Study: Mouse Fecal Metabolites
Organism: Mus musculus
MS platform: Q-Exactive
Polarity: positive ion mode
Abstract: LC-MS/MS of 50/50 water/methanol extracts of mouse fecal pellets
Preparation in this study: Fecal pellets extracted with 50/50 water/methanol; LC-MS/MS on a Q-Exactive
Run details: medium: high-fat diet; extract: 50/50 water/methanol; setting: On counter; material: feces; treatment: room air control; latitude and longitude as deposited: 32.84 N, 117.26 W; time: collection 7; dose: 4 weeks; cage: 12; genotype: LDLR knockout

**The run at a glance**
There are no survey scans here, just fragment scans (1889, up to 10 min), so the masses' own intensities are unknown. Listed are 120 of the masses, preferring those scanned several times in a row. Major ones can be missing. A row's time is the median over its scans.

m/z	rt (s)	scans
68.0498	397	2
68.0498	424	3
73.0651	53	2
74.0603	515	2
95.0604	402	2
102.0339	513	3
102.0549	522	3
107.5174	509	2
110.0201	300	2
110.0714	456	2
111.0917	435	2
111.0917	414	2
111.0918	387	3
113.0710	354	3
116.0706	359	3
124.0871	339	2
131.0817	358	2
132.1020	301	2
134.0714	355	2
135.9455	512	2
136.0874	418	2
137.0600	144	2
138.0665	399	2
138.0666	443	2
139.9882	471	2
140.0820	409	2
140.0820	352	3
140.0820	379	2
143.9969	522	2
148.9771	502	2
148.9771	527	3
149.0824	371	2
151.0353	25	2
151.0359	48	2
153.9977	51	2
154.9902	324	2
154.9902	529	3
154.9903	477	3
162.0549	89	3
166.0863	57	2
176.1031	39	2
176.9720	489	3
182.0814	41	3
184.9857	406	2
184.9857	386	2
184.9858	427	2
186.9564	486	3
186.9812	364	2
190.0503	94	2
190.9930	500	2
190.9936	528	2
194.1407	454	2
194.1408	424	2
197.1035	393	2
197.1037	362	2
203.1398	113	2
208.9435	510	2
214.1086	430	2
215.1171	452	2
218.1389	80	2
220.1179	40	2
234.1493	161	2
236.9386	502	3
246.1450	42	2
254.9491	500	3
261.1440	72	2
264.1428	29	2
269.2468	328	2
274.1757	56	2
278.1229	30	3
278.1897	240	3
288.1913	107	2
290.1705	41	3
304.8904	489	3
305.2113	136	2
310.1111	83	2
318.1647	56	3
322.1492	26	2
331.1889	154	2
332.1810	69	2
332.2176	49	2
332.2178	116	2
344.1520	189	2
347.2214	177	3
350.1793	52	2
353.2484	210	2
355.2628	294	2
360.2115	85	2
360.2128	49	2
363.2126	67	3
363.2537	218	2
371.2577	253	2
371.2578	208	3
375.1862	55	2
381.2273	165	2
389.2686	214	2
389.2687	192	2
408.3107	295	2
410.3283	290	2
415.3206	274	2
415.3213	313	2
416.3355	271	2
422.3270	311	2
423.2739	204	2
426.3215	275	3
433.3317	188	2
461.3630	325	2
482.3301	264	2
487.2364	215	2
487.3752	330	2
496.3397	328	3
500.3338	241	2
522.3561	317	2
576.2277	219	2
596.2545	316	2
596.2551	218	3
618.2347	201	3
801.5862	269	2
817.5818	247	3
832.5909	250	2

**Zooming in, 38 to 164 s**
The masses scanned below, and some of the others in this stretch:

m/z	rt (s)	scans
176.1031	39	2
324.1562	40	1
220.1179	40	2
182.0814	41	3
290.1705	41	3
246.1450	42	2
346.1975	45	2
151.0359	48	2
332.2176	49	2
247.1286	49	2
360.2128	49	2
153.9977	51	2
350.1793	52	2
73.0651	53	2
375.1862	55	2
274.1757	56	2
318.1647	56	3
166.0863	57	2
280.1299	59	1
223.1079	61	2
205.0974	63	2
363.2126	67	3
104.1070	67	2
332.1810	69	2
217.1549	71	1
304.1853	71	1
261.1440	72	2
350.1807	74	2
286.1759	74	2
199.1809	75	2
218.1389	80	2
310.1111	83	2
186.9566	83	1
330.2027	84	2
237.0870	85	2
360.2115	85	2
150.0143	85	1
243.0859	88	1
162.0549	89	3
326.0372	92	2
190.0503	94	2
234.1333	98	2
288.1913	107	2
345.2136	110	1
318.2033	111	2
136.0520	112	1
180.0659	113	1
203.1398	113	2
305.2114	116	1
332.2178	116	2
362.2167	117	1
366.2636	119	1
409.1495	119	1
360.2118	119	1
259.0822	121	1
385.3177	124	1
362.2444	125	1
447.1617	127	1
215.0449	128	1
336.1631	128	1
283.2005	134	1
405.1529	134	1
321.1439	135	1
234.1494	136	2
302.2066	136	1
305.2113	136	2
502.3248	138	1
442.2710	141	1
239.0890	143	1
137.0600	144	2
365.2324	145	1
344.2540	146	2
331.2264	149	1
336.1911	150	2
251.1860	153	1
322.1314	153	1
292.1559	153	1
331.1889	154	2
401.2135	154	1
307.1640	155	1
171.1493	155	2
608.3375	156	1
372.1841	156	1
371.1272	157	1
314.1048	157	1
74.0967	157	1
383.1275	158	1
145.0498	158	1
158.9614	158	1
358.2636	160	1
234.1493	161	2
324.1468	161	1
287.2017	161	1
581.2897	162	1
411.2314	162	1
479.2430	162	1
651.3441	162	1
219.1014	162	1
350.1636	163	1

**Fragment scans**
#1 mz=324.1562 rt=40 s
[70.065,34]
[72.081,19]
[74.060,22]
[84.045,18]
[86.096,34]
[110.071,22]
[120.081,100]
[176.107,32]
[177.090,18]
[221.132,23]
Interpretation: Fragments: 176.107 C11H14NO+, 120.081 C8H10N+, 86.096 C5H12N+, 70.065 C4H8N+. Tentatively Phe-Ala-Ser, CC(NC(=O)C(N)Cc1ccccc1)C(=O)NC(CO)C(=O)O or a related isomer (C15H21N3O5, [M+H]+). Estimated probability 0.66.

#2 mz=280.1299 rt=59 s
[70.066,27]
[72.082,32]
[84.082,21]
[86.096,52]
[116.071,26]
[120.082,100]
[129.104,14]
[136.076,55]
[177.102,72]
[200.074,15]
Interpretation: Fragment formulas: 177.102 C10H13N2O+, 136.076 C8H10NO+, 86.096 C5H12N+, 72.082 C4H10N+. C13H18N3O4+; most likely C13H17N3O4 as [M+H]+. No structure assigned. Estimated probability 0.97. Likely class: Carboxylic acids and derivatives.

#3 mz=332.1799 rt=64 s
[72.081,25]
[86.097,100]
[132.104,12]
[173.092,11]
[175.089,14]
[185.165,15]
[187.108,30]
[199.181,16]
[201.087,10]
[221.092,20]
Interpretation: C14H26N3O6+; most likely C14H25N3O6 as [M+H]+. No structure assigned. This scan alone may not settle the call. Estimated probability 0.71.

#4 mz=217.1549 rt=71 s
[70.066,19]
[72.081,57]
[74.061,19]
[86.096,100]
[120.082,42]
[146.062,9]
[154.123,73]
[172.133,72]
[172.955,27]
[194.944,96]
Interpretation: C10H21N2O3+; most likely C10H20N2O3 as [M+H]+. No structure assigned. Estimated probability 0.74.

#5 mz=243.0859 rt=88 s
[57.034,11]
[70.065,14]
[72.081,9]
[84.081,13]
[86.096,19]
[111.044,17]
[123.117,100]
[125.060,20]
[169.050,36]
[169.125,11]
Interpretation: Tentative composition C12H11N4O2+. This spectrum alone may not be enough to confirm it. Much of the strong signal is not assigned to this ion.

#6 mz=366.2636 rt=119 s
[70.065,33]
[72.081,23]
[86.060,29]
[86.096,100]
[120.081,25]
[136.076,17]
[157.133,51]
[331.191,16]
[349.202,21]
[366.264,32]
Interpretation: Tentative composition C21H36NO4+. This spectrum alone may not be enough to confirm it. Estimated probability 0.73.

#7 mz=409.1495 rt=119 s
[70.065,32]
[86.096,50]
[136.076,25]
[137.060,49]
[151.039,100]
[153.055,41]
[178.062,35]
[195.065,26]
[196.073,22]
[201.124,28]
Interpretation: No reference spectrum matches. Tentative formulas, best first: C21H21N4O5+, score 0.11. Low-mass fragments fit 86.096 C5H12N+, 70.065 C4H8N+. Often a marker: 86.096 (leucine or isoleucine immonium), 70.065 (proline immonium); isomers are possible.

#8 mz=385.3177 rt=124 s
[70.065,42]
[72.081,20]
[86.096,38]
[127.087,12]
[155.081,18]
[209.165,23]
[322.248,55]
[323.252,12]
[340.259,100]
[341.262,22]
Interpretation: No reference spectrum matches. Tentative formulas, best first: C20H41N4O3+, score 0.13. Neutral losses: C2H7N to 340.259. Low-mass fragments fit 86.096 C5H12N+, 72.081 C4H10N+, 70.065 C4H8N+. Often a marker: 86.096 (leucine or isoleucine immonium), 70.065 (proline immonium); isomers are possible.

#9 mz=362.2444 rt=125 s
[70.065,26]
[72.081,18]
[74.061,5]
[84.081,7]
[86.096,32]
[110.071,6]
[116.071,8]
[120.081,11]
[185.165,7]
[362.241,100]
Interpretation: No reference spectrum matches. Tentative formulas, best first: C20H32N3O3+, score 0.16. Low-mass fragments fit 120.081 C8H10N+, 116.071 C5H10NO2+, 86.096 C5H12N+, 72.081 C4H10N+, 70.065 C4H8N+. Often a marker: 120.081 (phenylalanine immonium), 86.096 (leucine or isoleucine immonium), 70.065 (proline immonium); isomers are possible.

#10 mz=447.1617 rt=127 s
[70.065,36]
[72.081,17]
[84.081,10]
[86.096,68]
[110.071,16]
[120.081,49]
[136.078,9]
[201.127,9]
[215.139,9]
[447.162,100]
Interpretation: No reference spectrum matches. No confident formula. Low-mass fragments fit 120.081 C8H10N+, 86.096 C5H12N+, 84.081 C5H10N+, 72.081 C4H10N+, 70.065 C4H8N+. Often a marker: 120.081 (phenylalanine immonium), 86.096 (leucine or isoleucine immonium), 70.065 (proline immonium); isomers are possible.

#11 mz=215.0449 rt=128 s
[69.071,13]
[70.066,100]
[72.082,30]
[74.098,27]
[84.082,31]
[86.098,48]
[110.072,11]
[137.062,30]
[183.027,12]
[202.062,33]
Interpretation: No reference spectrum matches. No confident formula.

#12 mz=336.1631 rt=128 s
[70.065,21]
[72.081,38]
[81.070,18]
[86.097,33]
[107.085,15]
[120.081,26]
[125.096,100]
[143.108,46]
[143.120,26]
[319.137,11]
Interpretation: Tentative composition C14H26NO8+. This scan alone may not settle the call. Estimated probability 0.82.

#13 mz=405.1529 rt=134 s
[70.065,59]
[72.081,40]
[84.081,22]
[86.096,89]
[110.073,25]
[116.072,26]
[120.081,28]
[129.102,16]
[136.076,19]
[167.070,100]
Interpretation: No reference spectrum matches. No confident formula. Low-mass fragments fit 120.081 C8H10N+, 86.096 C5H12N+, 84.081 C5H10N+, 72.081 C4H10N+, 70.065 C4H8N+. Often a marker: 120.081 (phenylalanine immonium), 86.096 (leucine or isoleucine immonium), 84.081 (lysine or pipecolate immonium); isomers are possible.

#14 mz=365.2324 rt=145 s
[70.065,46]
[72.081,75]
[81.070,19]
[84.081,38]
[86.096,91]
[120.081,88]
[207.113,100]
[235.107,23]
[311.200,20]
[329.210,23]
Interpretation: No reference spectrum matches. No confident formula. Neutral losses: 3 H2O to 311.200. Low-mass fragments fit 120.081 C8H10N+, 86.096 C5H12N+, 84.081 C5H10N+, 72.081 C4H10N+, 70.065 C4H8N+. Often a marker: 120.081 (phenylalanine immonium), 86.096 (leucine or isoleucine immonium), 84.081 (lysine or pipecolate immonium); isomers are possible.

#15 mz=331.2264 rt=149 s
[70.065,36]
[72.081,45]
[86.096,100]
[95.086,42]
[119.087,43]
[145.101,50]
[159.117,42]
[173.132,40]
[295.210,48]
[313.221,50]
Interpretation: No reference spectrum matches. No confident formula. Low-mass fragments fit 159.117 C12H15+, 145.101 C11H13+, 95.086 C7H11+, 86.096 C5H12N+, 72.081 C4H10N+. Often a marker: 86.096 (leucine or isoleucine immonium); isomers are possible.

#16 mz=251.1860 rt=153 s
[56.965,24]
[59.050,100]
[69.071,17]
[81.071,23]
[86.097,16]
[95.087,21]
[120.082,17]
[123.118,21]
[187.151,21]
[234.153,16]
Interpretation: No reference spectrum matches. No confident formula. Low-mass fragments fit 86.097 C5H12N+, 59.050 C3H7O+. Often a marker: 86.097 (leucine or isoleucine immonium); isomers are possible.

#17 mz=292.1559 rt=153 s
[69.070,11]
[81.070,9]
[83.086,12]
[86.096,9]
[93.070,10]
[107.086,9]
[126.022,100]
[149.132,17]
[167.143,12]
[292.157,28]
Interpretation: Tentatively the lipid FA 11:1 amide of taurine (C13H25NO4S, [M+H]+). Estimated probability 0.78.

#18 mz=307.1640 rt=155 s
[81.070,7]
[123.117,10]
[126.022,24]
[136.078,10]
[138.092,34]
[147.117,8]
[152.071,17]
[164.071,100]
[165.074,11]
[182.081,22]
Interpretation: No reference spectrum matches. Tentative formulas, best first: C16H23N2O4+, score 0.83. The first would be C16H22N2O4 as [M+H]+. Low-mass fragments fit 147.117 C11H15+, 123.117 C9H15+, 81.070 C6H9+.

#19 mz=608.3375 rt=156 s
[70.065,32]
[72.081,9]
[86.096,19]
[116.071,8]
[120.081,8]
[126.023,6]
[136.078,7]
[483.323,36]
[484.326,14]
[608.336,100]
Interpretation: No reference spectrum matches. No confident formula. Low-mass fragments fit 120.081 C8H10N+, 116.071 C5H10NO2+, 86.096 C5H12N+, 72.081 C4H10N+, 70.065 C4H8N+. Often a marker: 120.081 (phenylalanine immonium), 86.096 (leucine or isoleucine immonium), 70.065 (proline immonium); isomers are possible.

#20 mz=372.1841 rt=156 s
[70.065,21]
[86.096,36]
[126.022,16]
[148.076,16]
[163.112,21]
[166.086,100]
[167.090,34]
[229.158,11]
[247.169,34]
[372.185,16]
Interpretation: Assigned ions: 247.169 C16H23O2+, 166.086 C9H12NO2+, 86.096 C5H12N+. C18H30NO5S+; most likely C18H29NO5S as [M+H]+. No structure assigned. Estimated probability 0.76.

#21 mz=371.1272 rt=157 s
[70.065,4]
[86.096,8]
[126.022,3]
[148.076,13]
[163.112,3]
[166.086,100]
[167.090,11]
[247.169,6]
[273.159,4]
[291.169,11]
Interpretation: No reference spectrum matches. Tentative formulas, best first: C16H23N2O6S+, score 0.16. Neutral losses: SO3 to 291.169. Low-mass fragments fit 86.096 C5H12N+.

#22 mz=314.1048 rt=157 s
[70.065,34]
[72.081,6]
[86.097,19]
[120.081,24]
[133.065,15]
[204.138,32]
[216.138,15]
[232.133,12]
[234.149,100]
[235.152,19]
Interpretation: Tentative composition C12H21NNaO5S+. This spectrum alone may not be enough to confirm it.

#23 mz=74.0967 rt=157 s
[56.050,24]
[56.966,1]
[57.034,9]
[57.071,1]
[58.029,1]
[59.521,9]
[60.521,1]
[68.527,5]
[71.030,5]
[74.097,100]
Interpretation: Tentative composition C4H12N+.

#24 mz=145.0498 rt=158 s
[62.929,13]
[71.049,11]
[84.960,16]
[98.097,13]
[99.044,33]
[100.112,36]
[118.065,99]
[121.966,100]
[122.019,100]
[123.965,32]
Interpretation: Assigned ions: 99.044 C5H7O2+, 71.049 C4H7O+. The ion is C6H9O4+. Much of the strong signal is not assigned to this ion.

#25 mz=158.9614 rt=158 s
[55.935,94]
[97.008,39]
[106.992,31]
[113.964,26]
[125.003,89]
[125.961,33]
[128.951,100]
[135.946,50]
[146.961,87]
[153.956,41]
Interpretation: Likely salt cluster ion. Estimated probability 0.80.

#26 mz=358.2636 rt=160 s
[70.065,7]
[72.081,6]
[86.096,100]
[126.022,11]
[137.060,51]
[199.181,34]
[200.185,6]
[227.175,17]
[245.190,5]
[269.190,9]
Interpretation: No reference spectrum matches. No confident formula. Low-mass fragments fit 86.096 C5H12N+, 72.081 C4H10N+, 70.065 C4H8N+. Often a marker: 86.096 (leucine or isoleucine immonium); isomers are possible.

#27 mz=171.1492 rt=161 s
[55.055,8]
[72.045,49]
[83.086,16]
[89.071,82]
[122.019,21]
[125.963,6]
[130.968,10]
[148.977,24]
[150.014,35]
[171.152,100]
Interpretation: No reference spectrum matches. No confident formula. Low-mass fragments fit 89.071 C3H9N2O+, 83.086 C6H11+, 72.045 C3H6NO+, 55.055 C4H7+.

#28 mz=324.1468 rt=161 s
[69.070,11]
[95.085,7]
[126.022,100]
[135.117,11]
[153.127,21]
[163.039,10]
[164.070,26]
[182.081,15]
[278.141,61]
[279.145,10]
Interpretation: Assigned product ions: 278.141 C12H24NO4S+, 126.022 C2H8NO3S+. C13H26NO6S+; most likely C13H25NO6S as [M+H]+. No structure assigned. Estimated probability 0.82.
Chance of each structure for C13H25NO6S [M+H]+: O=C(O)CCCCCCCCCC(=O)NCCS(=O)(=O)O (in silico) (0.14); other (0.86)

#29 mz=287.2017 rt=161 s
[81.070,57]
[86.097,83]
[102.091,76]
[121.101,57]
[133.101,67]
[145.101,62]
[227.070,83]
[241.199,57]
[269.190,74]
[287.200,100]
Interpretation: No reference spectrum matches. No confident formula. Neutral losses: H2O to 269.190. Low-mass fragments fit 145.101 C11H13+, 133.101 C10H13+, 121.101 C9H13+, 86.097 C5H12N+, 81.070 C6H9+. Often a marker: 86.097 (leucine or isoleucine immonium); isomers are possible.

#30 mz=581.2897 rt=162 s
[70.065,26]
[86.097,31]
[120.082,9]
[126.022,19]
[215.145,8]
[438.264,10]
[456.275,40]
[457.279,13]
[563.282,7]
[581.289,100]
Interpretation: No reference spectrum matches. No confident formula. Neutral losses: H2O to 563.282. Low-mass fragments fit 86.097 C5H12N+, 70.065 C4H8N+. Often a marker: 86.097 (leucine or isoleucine immonium), 70.065 (proline immonium); isomers are possible.

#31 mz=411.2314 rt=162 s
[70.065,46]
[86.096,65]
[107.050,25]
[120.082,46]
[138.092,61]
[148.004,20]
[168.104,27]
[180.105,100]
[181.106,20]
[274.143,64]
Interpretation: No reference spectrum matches. No confident formula. Low-mass fragments fit 107.050 C7H7O+, 86.096 C5H12N+, 70.065 C4H8N+. Often a marker: 86.096 (leucine or isoleucine immonium), 70.065 (proline immonium); isomers are possible.

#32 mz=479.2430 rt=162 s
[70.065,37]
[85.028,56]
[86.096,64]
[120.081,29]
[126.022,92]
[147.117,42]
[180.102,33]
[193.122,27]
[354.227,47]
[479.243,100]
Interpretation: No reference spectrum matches. No confident formula. Low-mass fragments fit 147.117 C11H15+, 120.081 C8H10N+, 86.096 C5H12N+, 85.028 C4H5O2+, 70.065 C4H8N+. Often a marker: 120.081 (phenylalanine immonium), 86.096 (leucine or isoleucine immonium), 70.065 (proline immonium); isomers are possible.

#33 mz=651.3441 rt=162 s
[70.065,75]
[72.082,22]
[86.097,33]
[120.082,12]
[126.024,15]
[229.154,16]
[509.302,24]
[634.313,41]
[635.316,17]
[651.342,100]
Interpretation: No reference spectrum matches. No confident formula. Low-mass fragments fit 86.097 C5H12N+, 72.082 C4H10N+, 70.065 C4H8N+. Often a marker: 86.097 (leucine or isoleucine immonium), 70.065 (proline immonium); isomers are possible.

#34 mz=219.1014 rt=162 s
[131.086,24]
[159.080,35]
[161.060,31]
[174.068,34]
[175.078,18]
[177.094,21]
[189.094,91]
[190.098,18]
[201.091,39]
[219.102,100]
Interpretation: The ion is C13H15O3+. Estimated probability 1.00.

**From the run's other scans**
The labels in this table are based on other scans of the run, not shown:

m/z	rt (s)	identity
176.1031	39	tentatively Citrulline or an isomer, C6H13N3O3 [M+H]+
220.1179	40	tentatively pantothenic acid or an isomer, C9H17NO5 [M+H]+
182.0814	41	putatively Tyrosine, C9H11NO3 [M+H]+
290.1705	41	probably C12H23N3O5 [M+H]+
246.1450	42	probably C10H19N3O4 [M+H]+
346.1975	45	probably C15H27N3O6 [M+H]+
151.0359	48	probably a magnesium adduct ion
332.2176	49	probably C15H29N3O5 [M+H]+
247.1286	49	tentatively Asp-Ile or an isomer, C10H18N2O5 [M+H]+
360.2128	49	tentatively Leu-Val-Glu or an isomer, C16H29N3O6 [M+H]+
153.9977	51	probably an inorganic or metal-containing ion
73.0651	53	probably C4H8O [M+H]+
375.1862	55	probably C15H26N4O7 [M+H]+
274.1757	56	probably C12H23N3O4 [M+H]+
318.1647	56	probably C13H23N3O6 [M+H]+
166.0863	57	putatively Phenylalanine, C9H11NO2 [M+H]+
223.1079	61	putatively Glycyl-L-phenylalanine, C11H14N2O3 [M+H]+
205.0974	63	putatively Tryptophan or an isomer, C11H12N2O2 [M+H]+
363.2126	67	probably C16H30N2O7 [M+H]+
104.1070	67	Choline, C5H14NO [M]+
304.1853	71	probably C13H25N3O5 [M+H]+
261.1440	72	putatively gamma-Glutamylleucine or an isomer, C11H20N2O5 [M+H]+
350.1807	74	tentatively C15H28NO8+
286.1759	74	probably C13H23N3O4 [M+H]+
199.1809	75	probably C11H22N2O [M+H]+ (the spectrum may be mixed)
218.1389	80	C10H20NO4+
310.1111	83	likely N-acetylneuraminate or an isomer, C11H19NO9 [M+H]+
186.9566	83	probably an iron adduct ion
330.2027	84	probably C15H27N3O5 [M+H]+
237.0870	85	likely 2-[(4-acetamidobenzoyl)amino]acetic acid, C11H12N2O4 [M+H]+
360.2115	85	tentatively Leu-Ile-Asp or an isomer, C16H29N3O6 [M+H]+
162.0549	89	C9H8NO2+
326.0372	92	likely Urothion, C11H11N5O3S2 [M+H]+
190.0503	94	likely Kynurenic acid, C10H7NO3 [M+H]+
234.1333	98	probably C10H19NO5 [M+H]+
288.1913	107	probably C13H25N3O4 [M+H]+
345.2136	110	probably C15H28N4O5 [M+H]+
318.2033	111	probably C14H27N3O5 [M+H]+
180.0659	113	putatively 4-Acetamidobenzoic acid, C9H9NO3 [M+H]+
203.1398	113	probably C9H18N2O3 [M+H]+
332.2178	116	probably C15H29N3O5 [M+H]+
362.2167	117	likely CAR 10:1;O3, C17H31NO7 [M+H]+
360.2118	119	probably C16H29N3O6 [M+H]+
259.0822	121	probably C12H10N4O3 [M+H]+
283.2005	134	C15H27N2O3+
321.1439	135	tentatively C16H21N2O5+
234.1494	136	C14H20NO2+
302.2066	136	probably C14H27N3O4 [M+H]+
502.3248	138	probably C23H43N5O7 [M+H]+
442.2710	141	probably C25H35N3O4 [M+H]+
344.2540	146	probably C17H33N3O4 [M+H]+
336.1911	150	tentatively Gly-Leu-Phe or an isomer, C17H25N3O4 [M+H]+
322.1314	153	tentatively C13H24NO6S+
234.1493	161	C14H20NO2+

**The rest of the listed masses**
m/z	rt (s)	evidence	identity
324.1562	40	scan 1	tentatively Phe-Ala-Ser or an isomer, C15H21N3O5 [M+H]+
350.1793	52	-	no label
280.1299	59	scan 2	probably C13H17N3O4 [M+H]+
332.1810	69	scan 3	probably C14H25N3O6 [M+H]+
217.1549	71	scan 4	probably C10H20N2O3 [M+H]+
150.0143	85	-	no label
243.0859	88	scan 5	tentatively C12H11N4O2+ (the spectrum may be mixed)
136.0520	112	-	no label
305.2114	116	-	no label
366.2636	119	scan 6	tentatively C21H36NO4+
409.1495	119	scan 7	no label
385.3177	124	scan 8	no label
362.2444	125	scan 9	no label
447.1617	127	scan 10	no label
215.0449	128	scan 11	no label
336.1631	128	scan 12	tentatively C14H26NO8+
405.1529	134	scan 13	no label
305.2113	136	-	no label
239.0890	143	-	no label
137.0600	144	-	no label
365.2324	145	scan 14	no label
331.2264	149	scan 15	no label
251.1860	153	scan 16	no label
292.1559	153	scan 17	tentatively FA 11:1 amide of taurine, C13H25NO4S [M+H]+
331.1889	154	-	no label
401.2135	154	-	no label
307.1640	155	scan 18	no label
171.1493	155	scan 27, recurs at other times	no label (perhaps background, or a peak's tail)
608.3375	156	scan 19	no label
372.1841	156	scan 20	probably C18H29NO5S [M+H]+
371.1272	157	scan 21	no label
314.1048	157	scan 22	tentatively C12H21NNaO5S+
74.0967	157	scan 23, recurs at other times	tentatively C4H12N+ (perhaps background, or a peak's tail)
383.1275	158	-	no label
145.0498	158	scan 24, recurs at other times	probably C6H9O4+ (the spectrum may be mixed) (perhaps background, or a peak's tail)
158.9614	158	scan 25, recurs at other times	probably a salt cluster ion (perhaps background, or a peak's tail)
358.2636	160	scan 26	no label
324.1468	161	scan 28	probably C13H25NO6S [M+H]+
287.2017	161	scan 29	no label
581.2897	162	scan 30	no label
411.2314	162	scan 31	no label
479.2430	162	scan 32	no label
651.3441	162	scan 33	no label
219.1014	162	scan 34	C13H15O3+
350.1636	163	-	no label